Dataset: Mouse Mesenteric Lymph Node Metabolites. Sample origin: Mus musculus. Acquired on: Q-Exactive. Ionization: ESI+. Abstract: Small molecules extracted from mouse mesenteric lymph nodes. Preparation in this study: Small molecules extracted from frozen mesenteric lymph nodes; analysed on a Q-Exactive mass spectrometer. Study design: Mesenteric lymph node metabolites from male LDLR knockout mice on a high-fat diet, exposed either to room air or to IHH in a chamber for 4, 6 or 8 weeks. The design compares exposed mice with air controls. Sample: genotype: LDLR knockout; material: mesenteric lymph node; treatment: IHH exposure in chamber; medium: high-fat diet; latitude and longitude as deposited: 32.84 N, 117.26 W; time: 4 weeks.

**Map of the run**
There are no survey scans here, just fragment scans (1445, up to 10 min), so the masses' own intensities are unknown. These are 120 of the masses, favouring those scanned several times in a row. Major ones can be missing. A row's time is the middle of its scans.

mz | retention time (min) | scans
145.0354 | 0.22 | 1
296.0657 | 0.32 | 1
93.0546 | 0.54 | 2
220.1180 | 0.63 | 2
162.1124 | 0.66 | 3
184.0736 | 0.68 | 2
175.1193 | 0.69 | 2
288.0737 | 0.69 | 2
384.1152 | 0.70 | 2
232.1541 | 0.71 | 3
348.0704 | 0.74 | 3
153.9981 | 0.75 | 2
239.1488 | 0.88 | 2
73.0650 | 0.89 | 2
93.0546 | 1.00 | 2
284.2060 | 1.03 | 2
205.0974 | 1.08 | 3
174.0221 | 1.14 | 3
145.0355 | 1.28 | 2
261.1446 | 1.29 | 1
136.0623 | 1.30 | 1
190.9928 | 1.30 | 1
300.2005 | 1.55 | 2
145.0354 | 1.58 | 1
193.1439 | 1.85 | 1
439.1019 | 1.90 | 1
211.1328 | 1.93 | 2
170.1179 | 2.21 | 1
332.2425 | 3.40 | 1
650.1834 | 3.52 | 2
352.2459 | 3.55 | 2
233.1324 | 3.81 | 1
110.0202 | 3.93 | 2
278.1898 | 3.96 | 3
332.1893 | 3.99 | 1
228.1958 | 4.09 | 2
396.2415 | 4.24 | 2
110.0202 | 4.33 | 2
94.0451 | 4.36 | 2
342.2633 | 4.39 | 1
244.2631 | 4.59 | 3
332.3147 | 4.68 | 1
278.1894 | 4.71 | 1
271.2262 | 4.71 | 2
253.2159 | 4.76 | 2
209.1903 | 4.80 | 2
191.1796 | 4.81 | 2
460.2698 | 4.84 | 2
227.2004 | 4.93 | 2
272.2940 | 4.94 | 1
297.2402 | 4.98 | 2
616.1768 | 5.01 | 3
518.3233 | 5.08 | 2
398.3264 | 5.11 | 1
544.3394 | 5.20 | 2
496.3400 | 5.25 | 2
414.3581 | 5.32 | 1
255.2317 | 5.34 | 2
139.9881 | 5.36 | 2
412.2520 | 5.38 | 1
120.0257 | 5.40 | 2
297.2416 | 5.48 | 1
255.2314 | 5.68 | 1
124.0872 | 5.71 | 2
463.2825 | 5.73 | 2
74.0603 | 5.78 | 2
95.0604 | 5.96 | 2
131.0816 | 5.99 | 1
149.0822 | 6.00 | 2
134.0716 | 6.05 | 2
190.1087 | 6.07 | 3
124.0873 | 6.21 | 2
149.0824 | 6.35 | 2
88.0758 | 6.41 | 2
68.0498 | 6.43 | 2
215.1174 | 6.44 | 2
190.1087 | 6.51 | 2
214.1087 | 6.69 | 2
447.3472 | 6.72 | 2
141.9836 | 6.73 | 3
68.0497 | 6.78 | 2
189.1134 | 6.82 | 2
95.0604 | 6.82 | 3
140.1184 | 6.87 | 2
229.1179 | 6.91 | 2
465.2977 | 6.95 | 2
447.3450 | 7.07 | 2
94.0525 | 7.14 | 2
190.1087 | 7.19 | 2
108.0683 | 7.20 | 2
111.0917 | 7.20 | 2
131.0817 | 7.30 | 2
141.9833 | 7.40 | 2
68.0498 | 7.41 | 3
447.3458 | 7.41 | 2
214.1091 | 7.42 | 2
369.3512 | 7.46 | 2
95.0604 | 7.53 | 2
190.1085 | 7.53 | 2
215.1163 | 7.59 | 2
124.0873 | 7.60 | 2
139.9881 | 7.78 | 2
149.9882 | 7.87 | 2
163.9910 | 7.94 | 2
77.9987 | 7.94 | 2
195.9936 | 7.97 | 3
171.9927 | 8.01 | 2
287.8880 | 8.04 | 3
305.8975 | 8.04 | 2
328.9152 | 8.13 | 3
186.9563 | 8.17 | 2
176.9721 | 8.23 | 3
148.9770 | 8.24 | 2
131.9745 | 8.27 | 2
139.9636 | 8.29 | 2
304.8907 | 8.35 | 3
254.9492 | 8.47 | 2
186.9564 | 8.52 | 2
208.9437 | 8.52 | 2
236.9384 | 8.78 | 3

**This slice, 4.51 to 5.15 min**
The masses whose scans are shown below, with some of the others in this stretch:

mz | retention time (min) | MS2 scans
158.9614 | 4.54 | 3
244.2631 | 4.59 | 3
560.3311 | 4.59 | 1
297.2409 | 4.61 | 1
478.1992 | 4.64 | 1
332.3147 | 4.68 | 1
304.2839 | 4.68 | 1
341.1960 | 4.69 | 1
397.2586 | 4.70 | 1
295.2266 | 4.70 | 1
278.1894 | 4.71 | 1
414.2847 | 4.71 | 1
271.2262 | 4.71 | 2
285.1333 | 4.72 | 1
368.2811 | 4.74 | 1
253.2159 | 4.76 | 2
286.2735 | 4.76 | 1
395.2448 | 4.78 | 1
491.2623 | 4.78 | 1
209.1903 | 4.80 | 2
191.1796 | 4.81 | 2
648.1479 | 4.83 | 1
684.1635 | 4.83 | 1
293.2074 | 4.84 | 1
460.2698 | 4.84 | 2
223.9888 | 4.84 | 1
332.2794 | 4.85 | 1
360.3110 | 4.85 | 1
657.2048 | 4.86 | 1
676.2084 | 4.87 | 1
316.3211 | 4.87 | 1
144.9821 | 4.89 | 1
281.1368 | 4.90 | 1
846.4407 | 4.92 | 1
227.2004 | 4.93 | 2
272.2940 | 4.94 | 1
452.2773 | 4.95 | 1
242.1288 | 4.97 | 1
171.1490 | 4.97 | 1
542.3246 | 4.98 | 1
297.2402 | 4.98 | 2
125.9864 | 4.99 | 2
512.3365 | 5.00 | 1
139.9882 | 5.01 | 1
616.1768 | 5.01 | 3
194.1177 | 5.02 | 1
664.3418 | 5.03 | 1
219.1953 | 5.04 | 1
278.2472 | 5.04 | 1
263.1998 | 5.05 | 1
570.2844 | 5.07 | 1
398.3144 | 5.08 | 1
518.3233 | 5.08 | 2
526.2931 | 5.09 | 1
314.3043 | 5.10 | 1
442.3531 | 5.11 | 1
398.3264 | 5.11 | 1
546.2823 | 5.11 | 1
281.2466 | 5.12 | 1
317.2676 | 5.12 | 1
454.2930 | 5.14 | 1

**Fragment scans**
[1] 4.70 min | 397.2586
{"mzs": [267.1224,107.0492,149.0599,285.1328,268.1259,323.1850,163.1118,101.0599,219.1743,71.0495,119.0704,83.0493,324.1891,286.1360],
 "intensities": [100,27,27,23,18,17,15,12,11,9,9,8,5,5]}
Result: Likely CC(C)(C)c1cc(CCC(=O)OCC(CO)(CO)CO)cc(C(C)(C)C)c1O (C22H36O6, [M+H]+). Likely class: Fatty Acyls.
Assigned peaks: m/z 71.0495 C4H7O+; m/z 83.0493 C5H7O+; m/z 101.0599 C5H9O2+; m/z 107.0492 C7H7O+ hydroxybenzyl; m/z 119.0704 C5H11O3+ (*CC(CO)(CO)CO); m/z 149.0599 C9H9O2+; m/z 163.1118 C11H15O+; m/z 219.1743 C15H23O+ (*Cc1cc(C(C)(C)C)c(O)c(C(C)(C)C)c1); m/z 267.1224 C14H19O5+; m/z 285.1328 C14H21O6+; m/z 323.1850 C18H27O5+ (C4H10O lost)
Structure candidates for C22H36O6 [M+H]+, most likely first: CC(C)(C)c1cc(CCC(=O)OCC(CO)(CO)CO)cc(C(C)(C)C)c1O 71%; CC(C)(C)c1cc(CCC(=O)C(O)C(CO)(CO)CO)cc(C(C)(C)C)c1O 3%; something else 26%

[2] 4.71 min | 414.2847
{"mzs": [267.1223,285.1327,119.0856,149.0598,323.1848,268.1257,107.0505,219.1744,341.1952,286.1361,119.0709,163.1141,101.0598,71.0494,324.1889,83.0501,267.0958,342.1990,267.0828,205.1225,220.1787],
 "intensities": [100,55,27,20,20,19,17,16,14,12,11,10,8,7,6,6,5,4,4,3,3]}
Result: Elutes with scan 1, and the two masses fit one molecule, C22H36O6, as [M+H]+ there and [M+NH4]+ here. That would make the ion C22H40NO6+.

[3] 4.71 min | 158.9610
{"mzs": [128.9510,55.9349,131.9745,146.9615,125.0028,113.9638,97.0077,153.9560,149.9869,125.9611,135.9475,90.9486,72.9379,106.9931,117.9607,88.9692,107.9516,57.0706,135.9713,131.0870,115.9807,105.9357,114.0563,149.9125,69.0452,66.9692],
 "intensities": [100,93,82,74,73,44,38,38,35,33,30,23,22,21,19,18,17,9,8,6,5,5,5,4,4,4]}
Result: Reads as inorganic or metal-containing ion.

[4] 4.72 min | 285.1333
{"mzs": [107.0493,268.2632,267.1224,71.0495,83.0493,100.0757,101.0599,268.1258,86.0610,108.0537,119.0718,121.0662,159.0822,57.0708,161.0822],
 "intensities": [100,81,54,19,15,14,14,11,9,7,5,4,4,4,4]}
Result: Ion C14H21O6+, likely [M+H]+ of C14H20O6; structure open. Likely class: Fatty Acyls. This scan alone may not settle the call.
Assigned peaks: m/z 71.0495 C4H7O+; m/z 83.0493 C5H7O+; m/z 101.0599 C5H9O2+; m/z 107.0493 C7H7O+; m/z 267.1224 C14H19O5+ (H2O lost)
Structure candidates for C14H20O6 [M+H]+, most likely first: O=C(CCc1ccc(O)cc1)OCC(CO)(CO)CO (in silico) 16%; something else 84%

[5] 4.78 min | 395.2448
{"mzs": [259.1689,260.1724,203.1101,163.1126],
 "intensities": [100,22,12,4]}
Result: Ion C22H35O6+, likely [M+H]+ of C22H34O6; structure open.
Assigned peaks: m/z 259.1689 C17H23O2+
Structure candidates for C22H34O6 [M+H]+, most likely first: CC(C)(C)c1cc(C=CC(=O)OCC(CO)(CO)CO)cc(C(C)(C)C)c1O (in silico) 21%; something else 79%

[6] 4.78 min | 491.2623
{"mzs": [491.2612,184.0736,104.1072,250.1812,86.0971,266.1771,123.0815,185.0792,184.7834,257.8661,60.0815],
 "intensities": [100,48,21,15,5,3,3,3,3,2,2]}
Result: Small ions: 123.0815 C8H11O+, 104.1072 C5H14NO+, 86.0971 C5H12N+.

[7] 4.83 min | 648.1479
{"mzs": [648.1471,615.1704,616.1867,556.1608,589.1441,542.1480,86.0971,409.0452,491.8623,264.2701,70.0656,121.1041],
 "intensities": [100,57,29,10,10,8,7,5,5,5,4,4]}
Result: Small ions: 86.0971 C5H12N+, 70.0656 C4H8N+.

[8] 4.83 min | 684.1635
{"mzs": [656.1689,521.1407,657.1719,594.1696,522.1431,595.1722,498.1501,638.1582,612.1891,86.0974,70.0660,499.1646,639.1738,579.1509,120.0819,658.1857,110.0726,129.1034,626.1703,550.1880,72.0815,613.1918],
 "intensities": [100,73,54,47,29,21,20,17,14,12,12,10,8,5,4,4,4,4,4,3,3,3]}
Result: Precursor loses CO to 656.1689, CH2O2 to 638.1582. Small ions: 86.0974 C5H12N+, 70.0660 C4H8N+.

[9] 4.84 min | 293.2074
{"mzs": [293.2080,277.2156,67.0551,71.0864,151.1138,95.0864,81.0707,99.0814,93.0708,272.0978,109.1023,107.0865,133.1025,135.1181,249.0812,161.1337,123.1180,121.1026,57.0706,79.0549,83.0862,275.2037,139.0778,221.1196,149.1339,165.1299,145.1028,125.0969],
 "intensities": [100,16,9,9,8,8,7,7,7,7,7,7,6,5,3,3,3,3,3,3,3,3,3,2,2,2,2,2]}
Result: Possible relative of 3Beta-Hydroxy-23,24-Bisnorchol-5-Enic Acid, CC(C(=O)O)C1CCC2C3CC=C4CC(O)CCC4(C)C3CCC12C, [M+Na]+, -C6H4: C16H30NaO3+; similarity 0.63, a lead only. Small ions: 161.1337 C12H17+, 123.1180 C9H15+, 109.1023 C8H13+, 107.0865 C8H11+, 99.0814 C6H11O+, 95.0864 C7H11+, 93.0708 C7H9+, 83.0862 C6H11+, 81.0707 C6H9+, 79.0549 C6H7+, 71.0864 C5H11+, 67.0551 C5H7+, 57.0706 C4H9+.

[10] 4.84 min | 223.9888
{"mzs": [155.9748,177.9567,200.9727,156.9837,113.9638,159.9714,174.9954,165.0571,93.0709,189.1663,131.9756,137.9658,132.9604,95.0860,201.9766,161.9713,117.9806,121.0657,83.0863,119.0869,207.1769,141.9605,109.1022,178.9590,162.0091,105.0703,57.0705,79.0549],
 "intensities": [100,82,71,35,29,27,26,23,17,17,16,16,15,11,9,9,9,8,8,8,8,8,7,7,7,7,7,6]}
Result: Reads as inorganic or metal-containing ion.

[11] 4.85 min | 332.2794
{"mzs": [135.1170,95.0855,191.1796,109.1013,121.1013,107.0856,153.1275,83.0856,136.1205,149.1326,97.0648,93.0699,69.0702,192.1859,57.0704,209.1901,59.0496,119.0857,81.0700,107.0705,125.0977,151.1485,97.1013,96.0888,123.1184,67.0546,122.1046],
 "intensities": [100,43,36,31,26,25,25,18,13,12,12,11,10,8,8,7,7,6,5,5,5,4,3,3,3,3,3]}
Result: Ion C18H38NO4+, likely [M+NH4]+ of C18H34O4; structure open.
Assigned peaks: m/z 57.0704 C4H9+; m/z 59.0496 C3H7O+; m/z 69.0702 C5H9+; m/z 81.0700 C6H9+; m/z 83.0856 C6H11+; m/z 93.0699 C7H9+; m/z 95.0855 C7H11+; m/z 97.0648 C6H9O+; m/z 107.0705 C4H11O3+; m/z 107.0856 C8H11+; m/z 109.1013 C8H13+; m/z 119.0857 C9H11+; m/z 121.1013 C9H13+; m/z 135.1170 C10H15+; m/z 149.1326 C11H17+; m/z 153.1275 C10H17O+
Structure candidates for C18H34O4 [M+NH4]+, most likely first: CC(C)CC(C)(C#CC(C)(CC(C)C)OCCO)OCCO 29%; something else 71%

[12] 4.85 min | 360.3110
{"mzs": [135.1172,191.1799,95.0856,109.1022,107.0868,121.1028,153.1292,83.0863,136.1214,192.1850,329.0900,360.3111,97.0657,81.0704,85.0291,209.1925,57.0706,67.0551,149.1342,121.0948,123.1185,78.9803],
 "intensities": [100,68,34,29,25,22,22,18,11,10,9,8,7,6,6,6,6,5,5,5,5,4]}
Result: Ion formula probably C20H42NO4+.
Assigned peaks: m/z 57.0706 C4H9+; m/z 67.0551 C5H7+; m/z 81.0704 C6H9+; m/z 83.0863 C6H11+; m/z 85.0291 C4H5O2+; m/z 95.0856 C7H11+; m/z 97.0657 C6H9O+; m/z 109.1022 C8H13+; m/z 135.1172 C10H15+; m/z 191.1799 C14H23+; m/z 360.3111 precursor
Structure candidates for C20H38O4 [M+NH4]+, most likely first: 3-hexanoyloxytetradecanoic acid, CCCCCCCCCCCC(CC(=O)O)OC(=O)CCCCC 6%; 8-hexanoyloxytetradecanoic acid, CCCCCCC(CCCCCCC(=O)O)OC(=O)CCCCC 4%; something else 90%

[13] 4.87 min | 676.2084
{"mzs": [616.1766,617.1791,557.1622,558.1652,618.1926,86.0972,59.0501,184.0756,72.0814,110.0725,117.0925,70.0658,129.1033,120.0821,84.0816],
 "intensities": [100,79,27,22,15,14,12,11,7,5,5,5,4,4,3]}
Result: Small ions: 86.0972 C5H12N+, 72.0814 C4H10N+, 59.0501 C3H7O+.

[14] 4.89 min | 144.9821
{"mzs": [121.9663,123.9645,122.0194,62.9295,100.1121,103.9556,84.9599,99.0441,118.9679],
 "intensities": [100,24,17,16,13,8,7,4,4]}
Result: Reads as inorganic or metal-containing ion.

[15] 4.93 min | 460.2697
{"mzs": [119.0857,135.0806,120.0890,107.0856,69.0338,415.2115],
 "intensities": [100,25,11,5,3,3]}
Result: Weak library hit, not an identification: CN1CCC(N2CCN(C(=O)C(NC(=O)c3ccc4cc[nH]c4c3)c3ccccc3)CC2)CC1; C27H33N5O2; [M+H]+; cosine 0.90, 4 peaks. Small ions: 119.0857 C9H11+.

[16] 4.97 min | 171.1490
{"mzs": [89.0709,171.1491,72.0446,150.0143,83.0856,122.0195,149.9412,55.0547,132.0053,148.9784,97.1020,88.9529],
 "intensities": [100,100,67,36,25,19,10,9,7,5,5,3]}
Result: Tentatively 3-Cyclohexyl-1,1-dimethylurea, CN(C)C(=O)NC1CCCCC1 (C9H18N2O, [M+H]+).
Assigned peaks: m/z 55.0547 C4H7+; m/z 72.0446 C3H6NO+ (C6H13N lost); m/z 83.0856 C6H11+ (C3H8N2O lost); m/z 89.0709 C3H9N2O+ (C6H10 lost); m/z 97.1020 C7H13+ (C2H6N2O lost); m/z 171.1491 precursor
Structure candidates for C9H18N2O [M+H]+, most likely first: 3-Cyclohexyl-1,1-dimethylurea, CN(C)C(=O)NC1CCCCC1 62%; something else 38%

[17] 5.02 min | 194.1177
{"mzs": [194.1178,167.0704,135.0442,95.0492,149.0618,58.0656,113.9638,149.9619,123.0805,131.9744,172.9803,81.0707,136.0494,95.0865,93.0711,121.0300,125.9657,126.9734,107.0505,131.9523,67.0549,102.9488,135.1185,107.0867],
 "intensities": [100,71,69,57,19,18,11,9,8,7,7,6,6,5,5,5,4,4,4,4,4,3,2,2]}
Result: Ion C11H16NO2+, likely [M+H]+ of C11H15NO2; structure open.
Assigned peaks: m/z 58.0656 C3H8N+; m/z 67.0549 C5H7+; m/z 81.0707 C6H9+; m/z 95.0492 C6H7O+ (C5H9NO lost); m/z 95.0865 C7H11+ (C4H5NO2 lost); m/z 123.0805 C8H11O+ (C3H5NO lost); m/z 135.0442 C8H7O2+ (C3H9N lost); m/z 194.1178 precursor

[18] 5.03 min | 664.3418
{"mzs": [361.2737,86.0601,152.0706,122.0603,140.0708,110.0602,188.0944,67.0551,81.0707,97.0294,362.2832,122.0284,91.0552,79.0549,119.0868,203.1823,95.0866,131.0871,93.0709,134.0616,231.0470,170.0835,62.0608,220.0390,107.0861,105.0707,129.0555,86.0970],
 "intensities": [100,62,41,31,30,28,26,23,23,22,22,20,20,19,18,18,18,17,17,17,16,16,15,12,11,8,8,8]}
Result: Ion C31H55NO12P+, likely [M+H]+ of C31H54NO12P; structure open.
Assigned peaks: m/z 62.0608 C2H8NO+; m/z 67.0551 C5H7+; m/z 79.0549 C6H7+; m/z 81.0707 C6H9+; m/z 86.0601 C4H8NO+; m/z 86.0970 C5H12N+; m/z 91.0552 C7H7+; m/z 93.0709 C7H9+; m/z 95.0866 C7H11+; m/z 97.0294 C5H5O2+; m/z 105.0707 C8H9+; m/z 107.0861 C8H11+; m/z 110.0602 C6H8NO+; m/z 122.0603 C7H8NO+; m/z 129.0555 C6H9O3+; m/z 140.0708 C7H10NO2+; m/z 152.0706 C8H10NO2+; m/z 361.2737 C23H37O3+
Structure candidates for C31H54NO12P [M+H]+, most likely first: CCCCCC=CCC=CCC=CCC=CCCCC(=O)OC(CO)COP(=O)(O)OCCNCC1(O)OCC(O)C(O)C1O (in silico) 14%; CCCCCC=CCC=CCC=CCC=CCCCC(=O)OCC(O)COP(=O)(O)OCCNCC1(O)OCC(O)C(O)C1O (in silico) 8%; something else 78%

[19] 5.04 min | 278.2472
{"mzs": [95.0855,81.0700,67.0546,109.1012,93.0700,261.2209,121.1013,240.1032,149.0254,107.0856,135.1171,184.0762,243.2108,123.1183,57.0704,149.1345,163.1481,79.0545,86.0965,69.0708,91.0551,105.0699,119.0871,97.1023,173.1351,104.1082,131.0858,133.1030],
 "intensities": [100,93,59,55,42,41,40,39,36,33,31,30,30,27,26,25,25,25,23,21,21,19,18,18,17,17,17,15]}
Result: Formula candidates: C18H32NO+, score 0.85. The first would be C18H31NO as [M+H]+. If C18H32NO+: assigned product ions: 261.2209 C18H29O+, 243.2108 C18H27+, 163.1481 C12H19+, 135.1171 C10H15+, 131.0858 C10H11+, 121.1013 C9H13+, 109.1012 C8H13+, 107.0856 C8H11+, 105.0699 C8H9+, 104.1082 C5H14NO+, 97.1023 C7H13+, 95.0855 C7H11+, 93.0700 C7H9+, 91.0551 C7H7+, 86.0965 C5H12N+, 81.0700 C6H9+, 79.0545 C6H7+, 69.0708 C5H9+, 67.0546 C5H7+, 57.0704 C4H9+. Precursor loses NH3 to 261.2209, H2O + NH3 to 243.2108.

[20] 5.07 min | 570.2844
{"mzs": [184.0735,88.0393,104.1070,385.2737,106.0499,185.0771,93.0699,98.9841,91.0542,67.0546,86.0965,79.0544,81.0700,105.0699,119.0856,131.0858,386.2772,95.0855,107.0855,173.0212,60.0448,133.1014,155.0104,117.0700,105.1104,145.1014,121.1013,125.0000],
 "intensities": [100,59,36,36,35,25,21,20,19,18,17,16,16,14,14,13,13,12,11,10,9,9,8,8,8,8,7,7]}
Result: Tentatively the lipid LPS 22:6 (C28H44NO9P, [M+H]+).
Assigned peaks: m/z 60.0448 C2H6NO+; m/z 67.0546 C5H7+; m/z 79.0544 C6H7+; m/z 81.0700 C6H9+; m/z 86.0965 C5H12N+; m/z 88.0393 C3H6NO2+; m/z 91.0542 C7H7+; m/z 93.0699 C7H9+; m/z 95.0855 C7H11+; m/z 98.9841 H4O4P+; m/z 104.1070 C5H14NO+; m/z 105.0699 C8H9+; m/z 106.0499 C3H8NO3+; m/z 107.0855 C8H11+; m/z 117.0700 C9H9+; m/z 119.0856 C9H11+; m/z 121.1013 C9H13+; m/z 125.0000 C2H6O4P+; m/z 131.0858 C10H11+; m/z 133.1014 C10H13+; m/z 145.1014 C11H13+; m/z 155.0104 C3H8O5P+; m/z 173.0212 C3H10O6P+; m/z 184.0735 C5H15NO4P+

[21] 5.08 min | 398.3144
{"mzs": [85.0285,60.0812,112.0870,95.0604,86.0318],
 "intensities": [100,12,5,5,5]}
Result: Ion formula probably C25H40N3O+. This scan alone may not settle the call.

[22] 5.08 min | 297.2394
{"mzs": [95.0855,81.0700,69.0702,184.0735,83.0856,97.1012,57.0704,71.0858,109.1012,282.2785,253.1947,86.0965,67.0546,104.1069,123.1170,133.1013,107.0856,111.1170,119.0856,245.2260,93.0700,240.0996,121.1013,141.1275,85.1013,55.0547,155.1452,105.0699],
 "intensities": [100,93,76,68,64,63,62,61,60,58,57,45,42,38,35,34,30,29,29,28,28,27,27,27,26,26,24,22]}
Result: Small ions: 104.1069 C5H14NO+, 97.1012 C7H13+, 95.0855 C7H11+, 93.0700 C7H9+, 86.0965 C5H12N+, 85.1013 C6H13+, 83.0856 C6H11+, 81.0700 C6H9+, 71.0858 C5H11+, 69.0702 C5H9+, 67.0546 C5H7+, 57.0704 C4H9+, 55.0547 C4H7+.

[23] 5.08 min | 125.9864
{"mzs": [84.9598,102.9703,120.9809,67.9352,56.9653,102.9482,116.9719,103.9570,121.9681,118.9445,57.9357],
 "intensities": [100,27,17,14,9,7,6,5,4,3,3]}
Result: Reads as calcium adduct ion (CaC3H4NO2+).

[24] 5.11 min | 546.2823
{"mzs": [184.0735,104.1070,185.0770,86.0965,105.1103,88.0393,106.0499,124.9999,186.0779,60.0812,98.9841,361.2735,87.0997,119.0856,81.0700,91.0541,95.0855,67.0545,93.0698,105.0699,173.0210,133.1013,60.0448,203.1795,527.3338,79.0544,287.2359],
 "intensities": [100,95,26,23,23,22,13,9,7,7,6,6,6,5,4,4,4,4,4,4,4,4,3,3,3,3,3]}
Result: Small ions: 119.0856 C9H11+, 106.0499 C3H8NO3+, 104.1070 C5H14NO+, 88.0393 C3H6NO2+, 86.0965 C5H12N+, 60.0812 C3H10N+.

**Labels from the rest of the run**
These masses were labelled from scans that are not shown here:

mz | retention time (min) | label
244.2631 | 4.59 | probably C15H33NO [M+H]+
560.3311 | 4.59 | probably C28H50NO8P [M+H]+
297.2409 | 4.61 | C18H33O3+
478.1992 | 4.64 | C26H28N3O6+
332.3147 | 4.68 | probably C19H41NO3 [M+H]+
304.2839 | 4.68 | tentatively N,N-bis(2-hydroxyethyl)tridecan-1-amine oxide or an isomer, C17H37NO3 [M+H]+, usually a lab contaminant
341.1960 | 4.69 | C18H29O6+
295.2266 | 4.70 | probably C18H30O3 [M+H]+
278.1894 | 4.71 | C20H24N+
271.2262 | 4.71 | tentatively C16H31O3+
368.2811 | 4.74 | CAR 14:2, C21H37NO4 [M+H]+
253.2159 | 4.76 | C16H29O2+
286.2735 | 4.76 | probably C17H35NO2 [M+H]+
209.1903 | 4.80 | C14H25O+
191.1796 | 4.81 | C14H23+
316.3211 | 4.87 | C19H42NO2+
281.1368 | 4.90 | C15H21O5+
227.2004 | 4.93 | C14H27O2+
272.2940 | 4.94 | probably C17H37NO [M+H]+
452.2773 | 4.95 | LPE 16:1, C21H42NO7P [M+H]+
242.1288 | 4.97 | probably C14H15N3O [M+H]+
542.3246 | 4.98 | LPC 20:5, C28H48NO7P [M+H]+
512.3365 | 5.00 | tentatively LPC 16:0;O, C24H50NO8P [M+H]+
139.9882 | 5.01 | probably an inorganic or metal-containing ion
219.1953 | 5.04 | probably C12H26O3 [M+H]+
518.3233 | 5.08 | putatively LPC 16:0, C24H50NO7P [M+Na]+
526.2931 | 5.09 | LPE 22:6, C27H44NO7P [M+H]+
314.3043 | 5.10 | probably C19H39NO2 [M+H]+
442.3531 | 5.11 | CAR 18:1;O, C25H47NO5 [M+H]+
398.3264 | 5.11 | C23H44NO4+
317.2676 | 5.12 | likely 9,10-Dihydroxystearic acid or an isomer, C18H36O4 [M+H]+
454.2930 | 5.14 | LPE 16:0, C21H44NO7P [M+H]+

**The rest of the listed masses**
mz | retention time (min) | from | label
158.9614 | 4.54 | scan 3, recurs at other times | probably an inorganic or metal-containing ion (perhaps background, or a peak's tail)
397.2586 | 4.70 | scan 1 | likely CC(C)(C)c1cc(CCC(=O)OCC(CO)(CO)CO)cc(C(C)(C)C)c1O, C22H36O6 [M+H]+, usually a lab contaminant
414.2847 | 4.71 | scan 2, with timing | probably [M+NH4]+ of the molecule that gives 397.2586 (C22H36O6), usually a lab contaminant
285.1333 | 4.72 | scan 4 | probably C14H20O6 [M+H]+
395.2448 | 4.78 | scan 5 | probably C22H34O6 [M+H]+
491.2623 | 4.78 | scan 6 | no label
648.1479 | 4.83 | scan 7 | no label
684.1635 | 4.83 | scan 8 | no label
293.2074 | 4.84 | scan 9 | no label
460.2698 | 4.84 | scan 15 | no label
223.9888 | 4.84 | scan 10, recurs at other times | probably an inorganic or metal-containing ion (perhaps background, or a peak's tail)
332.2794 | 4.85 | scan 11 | probably C18H34O4 [M+NH4]+
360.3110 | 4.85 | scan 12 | tentatively C20H42NO4+
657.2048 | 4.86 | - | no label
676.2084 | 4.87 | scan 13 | no label
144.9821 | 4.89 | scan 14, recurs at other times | probably an inorganic or metal-containing ion (perhaps background, or a peak's tail)
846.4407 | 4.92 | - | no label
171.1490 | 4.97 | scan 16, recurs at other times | tentatively 3-Cyclohexyl-1,1-dimethylurea, C9H18N2O [M+H]+ (perhaps background, or a peak's tail)
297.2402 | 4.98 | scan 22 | no label
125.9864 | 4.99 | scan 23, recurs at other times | probably a calcium adduct ion (perhaps background, or a peak's tail)
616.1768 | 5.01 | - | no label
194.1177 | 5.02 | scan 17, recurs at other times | probably C11H15NO2 [M+H]+ (perhaps background, or a peak's tail)
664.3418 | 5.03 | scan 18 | probably C31H54NO12P [M+H]+
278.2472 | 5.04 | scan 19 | no label
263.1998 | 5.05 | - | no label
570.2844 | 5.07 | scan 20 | tentatively LPS 22:6, C28H44NO9P [M+H]+
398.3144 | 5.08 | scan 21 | tentatively C25H40N3O+
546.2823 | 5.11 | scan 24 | no label
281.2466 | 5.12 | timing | probably [M+H-2H2O]+ of the molecule that gives 317.2676 (likely 9,10-Dihydroxystearic acid or an isomer)

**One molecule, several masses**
- At 4.70 min, 2 masses probably come from one molecule, likely CC(C)(C)c1cc(CCC(=O)OCC(CO)(CO)CO)cc(C(C)(C)C)c1O (C22H36O6), usually a lab contaminant: 397.2586 [M+H]+ and 414.2847 [M+NH4]+.
- At 5.12 min, 2 masses probably come from one molecule, likely 9,10-Dihydroxystearic acid or an isomer (C18H36O4): 317.2676 [M+H]+ and 281.2466 [M+H-2H2O]+.